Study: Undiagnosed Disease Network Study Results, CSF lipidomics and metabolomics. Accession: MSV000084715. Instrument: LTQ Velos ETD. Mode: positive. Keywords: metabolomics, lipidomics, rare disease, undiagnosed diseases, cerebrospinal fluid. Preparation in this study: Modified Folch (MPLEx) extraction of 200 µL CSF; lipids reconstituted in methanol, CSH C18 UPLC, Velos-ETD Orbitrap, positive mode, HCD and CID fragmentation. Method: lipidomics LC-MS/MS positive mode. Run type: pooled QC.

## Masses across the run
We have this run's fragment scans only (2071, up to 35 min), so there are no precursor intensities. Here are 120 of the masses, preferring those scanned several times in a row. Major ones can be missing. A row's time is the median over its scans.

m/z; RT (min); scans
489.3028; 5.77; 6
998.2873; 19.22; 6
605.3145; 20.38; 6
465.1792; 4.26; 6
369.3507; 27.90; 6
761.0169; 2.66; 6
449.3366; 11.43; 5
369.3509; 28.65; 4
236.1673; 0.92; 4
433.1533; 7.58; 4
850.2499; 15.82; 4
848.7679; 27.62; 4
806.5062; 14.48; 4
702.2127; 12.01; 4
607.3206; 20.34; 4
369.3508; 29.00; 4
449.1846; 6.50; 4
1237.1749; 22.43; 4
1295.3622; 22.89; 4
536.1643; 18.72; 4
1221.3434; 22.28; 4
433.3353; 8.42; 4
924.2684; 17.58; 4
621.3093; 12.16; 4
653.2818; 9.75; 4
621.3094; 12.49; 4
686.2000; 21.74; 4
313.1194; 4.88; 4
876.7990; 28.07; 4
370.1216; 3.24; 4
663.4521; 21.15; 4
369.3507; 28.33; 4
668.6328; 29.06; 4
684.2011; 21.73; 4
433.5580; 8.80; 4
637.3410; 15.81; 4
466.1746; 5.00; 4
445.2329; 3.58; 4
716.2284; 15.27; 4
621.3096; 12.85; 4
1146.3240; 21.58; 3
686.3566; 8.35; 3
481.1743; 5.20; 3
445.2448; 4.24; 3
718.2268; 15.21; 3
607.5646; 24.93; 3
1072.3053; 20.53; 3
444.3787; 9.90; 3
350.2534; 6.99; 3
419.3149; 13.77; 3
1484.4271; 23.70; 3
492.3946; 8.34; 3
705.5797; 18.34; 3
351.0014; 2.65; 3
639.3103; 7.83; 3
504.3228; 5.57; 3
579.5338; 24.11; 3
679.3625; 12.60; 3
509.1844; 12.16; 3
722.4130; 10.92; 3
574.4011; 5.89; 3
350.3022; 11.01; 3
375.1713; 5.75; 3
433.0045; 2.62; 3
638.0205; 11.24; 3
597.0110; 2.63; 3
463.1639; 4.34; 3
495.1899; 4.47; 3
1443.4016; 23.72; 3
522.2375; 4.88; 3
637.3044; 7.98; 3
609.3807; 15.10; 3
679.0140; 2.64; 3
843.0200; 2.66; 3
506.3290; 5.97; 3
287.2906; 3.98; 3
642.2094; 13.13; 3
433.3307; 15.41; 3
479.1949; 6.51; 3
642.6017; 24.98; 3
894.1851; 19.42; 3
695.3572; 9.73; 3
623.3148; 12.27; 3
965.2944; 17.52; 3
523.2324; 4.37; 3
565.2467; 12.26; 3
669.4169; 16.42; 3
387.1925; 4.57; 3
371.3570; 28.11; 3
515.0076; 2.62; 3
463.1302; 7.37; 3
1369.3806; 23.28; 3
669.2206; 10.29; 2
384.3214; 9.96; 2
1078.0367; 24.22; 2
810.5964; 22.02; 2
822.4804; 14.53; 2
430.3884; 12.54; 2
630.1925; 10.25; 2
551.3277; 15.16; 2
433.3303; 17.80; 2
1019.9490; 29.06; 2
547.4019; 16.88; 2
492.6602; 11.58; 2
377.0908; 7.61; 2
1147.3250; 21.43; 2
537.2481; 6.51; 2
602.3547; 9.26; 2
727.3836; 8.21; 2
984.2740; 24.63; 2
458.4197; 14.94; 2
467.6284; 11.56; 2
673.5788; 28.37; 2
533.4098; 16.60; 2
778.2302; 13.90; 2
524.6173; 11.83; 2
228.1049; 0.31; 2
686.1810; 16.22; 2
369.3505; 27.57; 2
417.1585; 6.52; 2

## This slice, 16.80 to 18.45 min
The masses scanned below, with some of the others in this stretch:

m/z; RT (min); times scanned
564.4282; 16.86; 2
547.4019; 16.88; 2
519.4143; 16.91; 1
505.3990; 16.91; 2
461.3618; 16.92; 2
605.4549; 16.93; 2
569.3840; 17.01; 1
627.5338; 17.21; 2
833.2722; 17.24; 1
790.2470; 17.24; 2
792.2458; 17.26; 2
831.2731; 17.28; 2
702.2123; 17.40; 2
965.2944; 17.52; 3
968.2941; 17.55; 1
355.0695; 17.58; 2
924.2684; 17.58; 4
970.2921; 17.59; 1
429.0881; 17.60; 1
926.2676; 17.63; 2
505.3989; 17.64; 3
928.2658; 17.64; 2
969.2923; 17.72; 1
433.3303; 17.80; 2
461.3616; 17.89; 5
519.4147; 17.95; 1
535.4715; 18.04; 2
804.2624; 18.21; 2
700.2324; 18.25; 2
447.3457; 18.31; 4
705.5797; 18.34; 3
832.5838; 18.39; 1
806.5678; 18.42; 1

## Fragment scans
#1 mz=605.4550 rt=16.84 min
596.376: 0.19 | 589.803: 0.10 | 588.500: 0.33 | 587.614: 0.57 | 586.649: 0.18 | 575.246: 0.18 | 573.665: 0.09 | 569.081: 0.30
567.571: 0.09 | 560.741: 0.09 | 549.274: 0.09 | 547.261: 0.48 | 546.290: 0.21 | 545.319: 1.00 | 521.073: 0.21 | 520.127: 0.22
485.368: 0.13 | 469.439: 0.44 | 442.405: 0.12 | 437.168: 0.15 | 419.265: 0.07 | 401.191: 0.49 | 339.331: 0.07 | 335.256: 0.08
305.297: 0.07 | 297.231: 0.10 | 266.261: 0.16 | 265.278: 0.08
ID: Ion formula probably C40H61O4+. This scan alone may not settle the call.

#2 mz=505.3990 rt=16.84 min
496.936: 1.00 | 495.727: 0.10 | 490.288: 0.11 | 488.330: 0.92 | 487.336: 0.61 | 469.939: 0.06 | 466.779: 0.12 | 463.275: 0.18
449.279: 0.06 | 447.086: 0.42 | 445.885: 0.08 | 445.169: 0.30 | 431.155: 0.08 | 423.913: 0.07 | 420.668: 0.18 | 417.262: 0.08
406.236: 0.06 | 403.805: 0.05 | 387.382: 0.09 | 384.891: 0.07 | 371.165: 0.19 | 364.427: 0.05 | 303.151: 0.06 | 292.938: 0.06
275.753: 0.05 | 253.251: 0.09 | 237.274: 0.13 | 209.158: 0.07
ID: Ion formula probably C30H53N2O4+. This scan alone may not settle the call. Some main peaks are unassigned, so the spectrum may be mixed.

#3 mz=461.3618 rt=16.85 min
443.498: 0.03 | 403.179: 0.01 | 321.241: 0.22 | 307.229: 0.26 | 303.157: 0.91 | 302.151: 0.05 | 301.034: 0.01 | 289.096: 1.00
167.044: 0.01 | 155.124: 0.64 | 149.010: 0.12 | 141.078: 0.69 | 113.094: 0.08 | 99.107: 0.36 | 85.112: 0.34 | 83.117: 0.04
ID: Ion formula probably C29H49O4+. This scan alone may not settle the call. Some main peaks are unassigned, so the spectrum may be mixed.

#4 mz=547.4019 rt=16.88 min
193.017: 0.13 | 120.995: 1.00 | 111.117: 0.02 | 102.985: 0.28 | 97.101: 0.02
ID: Ion formula probably C30H59O6S+.
Peak formulas, by exact mass:
193.017 = C6H9O5S+
120.995 = C3H5O3S+
102.985 = C3H3O2S+

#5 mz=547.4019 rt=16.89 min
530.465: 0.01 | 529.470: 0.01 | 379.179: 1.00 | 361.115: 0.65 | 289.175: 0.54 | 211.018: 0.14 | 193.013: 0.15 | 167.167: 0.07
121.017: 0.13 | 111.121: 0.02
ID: Ion formula probably C30H59O6S+. This scan alone may not settle the call. Some main peaks are unassigned, so the spectrum may be mixed.

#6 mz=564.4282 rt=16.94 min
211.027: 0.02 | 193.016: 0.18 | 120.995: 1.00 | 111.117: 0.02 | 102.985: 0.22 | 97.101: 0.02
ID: Composition C30H62NO6S+; not identified further.
Peak formulas, by exact mass:
193.016 = C6H9O5S+
120.995 = C3H5O3S+
102.985 = C3H3O2S+

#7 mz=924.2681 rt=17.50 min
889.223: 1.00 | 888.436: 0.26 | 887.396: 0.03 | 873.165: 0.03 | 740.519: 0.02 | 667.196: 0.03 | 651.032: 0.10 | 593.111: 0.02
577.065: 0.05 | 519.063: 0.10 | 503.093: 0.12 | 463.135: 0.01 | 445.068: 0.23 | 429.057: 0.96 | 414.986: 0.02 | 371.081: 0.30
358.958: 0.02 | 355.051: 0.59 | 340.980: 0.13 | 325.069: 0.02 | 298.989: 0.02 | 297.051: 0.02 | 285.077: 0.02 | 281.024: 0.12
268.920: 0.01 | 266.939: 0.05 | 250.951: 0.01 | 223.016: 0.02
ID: Likely siloxane background ion. This scan alone may not settle the call.

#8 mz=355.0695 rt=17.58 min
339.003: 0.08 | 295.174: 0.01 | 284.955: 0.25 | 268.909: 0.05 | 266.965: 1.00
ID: Likely siloxane background ion. This scan alone may not settle the call.

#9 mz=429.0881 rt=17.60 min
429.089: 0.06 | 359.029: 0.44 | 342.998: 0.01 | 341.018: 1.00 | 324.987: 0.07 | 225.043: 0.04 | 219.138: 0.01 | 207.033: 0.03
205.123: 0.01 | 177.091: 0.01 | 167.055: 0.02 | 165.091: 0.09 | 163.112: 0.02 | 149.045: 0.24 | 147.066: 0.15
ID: Likely siloxane background ion.

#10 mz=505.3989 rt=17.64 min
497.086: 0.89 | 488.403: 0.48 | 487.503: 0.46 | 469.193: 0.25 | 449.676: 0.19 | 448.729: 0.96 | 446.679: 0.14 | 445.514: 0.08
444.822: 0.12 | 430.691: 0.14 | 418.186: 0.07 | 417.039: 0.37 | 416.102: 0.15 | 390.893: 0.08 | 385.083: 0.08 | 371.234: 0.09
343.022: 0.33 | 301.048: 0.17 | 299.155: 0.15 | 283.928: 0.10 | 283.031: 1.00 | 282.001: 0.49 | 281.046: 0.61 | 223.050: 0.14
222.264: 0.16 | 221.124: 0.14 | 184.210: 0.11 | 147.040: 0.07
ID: Ion formula probably C30H53N2O4+. This scan alone may not settle the call.

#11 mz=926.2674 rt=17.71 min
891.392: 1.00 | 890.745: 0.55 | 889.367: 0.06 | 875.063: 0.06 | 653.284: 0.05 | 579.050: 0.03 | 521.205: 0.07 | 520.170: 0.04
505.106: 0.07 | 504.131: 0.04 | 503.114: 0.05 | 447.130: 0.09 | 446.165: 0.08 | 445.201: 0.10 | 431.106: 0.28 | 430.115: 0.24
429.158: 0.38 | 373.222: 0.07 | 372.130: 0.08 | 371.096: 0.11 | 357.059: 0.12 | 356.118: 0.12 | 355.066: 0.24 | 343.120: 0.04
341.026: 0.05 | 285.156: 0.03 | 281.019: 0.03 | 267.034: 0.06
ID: Likely siloxane background ion. This scan alone may not settle the call.

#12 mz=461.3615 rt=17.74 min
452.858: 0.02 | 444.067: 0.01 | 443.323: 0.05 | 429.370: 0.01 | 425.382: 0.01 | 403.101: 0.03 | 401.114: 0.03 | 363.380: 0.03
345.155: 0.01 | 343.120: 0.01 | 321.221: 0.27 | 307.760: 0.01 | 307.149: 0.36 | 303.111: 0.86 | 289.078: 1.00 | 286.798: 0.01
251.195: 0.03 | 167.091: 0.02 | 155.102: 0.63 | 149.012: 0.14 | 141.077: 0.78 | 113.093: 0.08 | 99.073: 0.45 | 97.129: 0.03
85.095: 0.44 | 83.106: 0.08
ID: Composition C29H49O4+; not identified further. This scan alone may not settle the call. Some main peaks are unassigned, so the spectrum may be mixed.

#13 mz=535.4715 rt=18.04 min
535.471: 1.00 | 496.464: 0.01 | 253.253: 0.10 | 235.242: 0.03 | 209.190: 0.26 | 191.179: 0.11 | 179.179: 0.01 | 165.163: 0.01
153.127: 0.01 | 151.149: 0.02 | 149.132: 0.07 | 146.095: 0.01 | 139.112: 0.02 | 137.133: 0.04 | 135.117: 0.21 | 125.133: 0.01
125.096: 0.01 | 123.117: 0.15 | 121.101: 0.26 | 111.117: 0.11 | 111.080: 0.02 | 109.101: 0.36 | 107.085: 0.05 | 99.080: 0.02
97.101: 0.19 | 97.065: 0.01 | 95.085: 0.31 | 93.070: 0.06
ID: Composition C34H63O4+; not identified further. Likely class: Glycerolipids.
Peak formulas, by exact mass:
535.471 = C34H63O4+ (precursor)
253.253 = C17H33O+
235.242 = C17H31+
209.190 = C14H25O+
191.179 = C14H23+
151.149 = C11H19+
149.132 = C11H17+
139.112 = C9H15O+
137.133 = C10H17+
135.117 = C10H15+
123.117 = C9H15+
121.101 = C9H13+
111.117 = C8H15+
111.080 = C7H11O+
109.101 = C8H13+
107.085 = C8H11+
99.080 = C6H11O+
97.101 = C7H13+
95.085 = C7H11+
93.070 = C7H9+

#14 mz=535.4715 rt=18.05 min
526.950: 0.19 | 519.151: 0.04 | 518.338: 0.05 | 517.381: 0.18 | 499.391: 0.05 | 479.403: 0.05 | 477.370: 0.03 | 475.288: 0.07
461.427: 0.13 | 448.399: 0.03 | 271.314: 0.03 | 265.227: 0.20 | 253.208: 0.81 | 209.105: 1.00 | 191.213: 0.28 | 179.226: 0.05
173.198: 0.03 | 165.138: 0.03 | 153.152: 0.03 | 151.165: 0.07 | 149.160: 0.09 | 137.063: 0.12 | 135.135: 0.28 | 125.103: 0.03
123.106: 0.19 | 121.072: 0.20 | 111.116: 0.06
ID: Composition C34H63O4+; not identified further. This scan alone may not settle the call.

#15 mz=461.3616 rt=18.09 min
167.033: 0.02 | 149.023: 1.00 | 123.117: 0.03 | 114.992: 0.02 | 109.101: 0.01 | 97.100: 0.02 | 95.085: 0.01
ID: Composition C29H49O4+; not identified further.
Peak formulas, by exact mass:
149.023 = C8H5O3+

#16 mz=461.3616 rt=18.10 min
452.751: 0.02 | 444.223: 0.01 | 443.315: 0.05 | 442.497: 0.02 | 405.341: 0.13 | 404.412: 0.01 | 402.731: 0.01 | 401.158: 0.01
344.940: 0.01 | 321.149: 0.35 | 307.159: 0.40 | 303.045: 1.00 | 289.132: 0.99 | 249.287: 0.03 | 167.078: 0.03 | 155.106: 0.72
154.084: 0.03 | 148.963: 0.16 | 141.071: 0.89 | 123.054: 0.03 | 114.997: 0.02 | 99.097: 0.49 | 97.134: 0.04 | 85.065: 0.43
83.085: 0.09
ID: Composition C29H49O4+; not identified further. This scan alone may not settle the call. Some main peaks are unassigned, so the spectrum may be mixed.

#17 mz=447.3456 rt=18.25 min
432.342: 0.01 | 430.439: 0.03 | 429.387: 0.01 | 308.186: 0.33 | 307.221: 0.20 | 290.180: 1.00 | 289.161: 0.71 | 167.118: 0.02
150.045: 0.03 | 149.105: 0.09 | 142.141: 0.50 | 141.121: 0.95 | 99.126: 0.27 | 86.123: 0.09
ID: Ion formula probably C28H47O4+. This scan alone may not settle the call. Some main peaks are unassigned, so the spectrum may be mixed.

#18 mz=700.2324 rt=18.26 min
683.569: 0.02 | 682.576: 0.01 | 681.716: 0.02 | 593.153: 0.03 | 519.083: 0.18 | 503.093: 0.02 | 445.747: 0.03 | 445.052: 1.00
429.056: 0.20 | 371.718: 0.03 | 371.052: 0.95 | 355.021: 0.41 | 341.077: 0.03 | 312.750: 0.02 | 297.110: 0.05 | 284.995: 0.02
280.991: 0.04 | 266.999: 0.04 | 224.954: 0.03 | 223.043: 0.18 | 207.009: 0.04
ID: Likely siloxane background ion. This scan alone may not settle the call.

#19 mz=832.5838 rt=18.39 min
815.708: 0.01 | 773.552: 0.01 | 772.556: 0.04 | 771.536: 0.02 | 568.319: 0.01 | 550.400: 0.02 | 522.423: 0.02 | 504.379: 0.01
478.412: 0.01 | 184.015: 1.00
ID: Ion formula probably C48H83NO8P+. This scan alone may not settle the call.

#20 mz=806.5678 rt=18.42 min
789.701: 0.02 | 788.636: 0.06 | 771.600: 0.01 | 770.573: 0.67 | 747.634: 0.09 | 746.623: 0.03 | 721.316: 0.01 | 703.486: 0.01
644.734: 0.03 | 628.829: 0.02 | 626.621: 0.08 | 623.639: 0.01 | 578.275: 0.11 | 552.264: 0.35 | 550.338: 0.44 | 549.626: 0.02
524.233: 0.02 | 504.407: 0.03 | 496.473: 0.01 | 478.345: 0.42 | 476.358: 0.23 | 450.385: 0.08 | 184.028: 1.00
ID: A weak lead: PC 38:6, C46H80NO8P, [M+H]+.

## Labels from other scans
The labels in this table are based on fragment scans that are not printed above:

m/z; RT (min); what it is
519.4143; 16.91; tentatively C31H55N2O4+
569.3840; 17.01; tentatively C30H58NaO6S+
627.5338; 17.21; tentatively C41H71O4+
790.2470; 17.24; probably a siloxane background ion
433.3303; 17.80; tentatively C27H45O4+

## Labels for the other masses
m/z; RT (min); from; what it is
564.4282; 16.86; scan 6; C30H62NO6S+
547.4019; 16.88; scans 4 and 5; tentatively C30H59O6S+
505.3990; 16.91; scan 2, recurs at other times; tentatively C30H53N2O4+ (the spectrum may be mixed) (perhaps background, or a peak's tail)
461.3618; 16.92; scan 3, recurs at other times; tentatively C29H49O4+ (the spectrum may be mixed) (perhaps background, or a peak's tail)
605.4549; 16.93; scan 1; tentatively C40H61O4+
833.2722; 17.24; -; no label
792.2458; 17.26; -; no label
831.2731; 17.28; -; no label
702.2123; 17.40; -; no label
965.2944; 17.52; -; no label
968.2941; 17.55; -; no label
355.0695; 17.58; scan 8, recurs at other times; probably a siloxane background ion (perhaps background, or a peak's tail)
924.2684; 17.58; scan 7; probably a siloxane background ion
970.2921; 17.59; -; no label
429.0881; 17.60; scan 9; probably a siloxane background ion
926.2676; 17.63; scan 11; probably a siloxane background ion
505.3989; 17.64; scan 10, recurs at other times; tentatively C30H53N2O4+ (perhaps background, or a peak's tail)
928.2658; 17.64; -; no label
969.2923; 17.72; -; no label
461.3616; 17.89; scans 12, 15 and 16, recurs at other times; probably C29H49O4+ (the spectrum may be mixed) (perhaps background, or a peak's tail)
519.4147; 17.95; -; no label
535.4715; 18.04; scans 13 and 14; C34H63O4+
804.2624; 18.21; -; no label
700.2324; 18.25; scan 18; probably a siloxane background ion
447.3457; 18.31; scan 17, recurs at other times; tentatively C28H47O4+ (the spectrum may be mixed) (perhaps background, or a peak's tail)
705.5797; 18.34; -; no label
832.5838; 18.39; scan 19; tentatively C48H83NO8P+
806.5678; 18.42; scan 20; tentatively PC 38:6, C46H80NO8P [M+H]+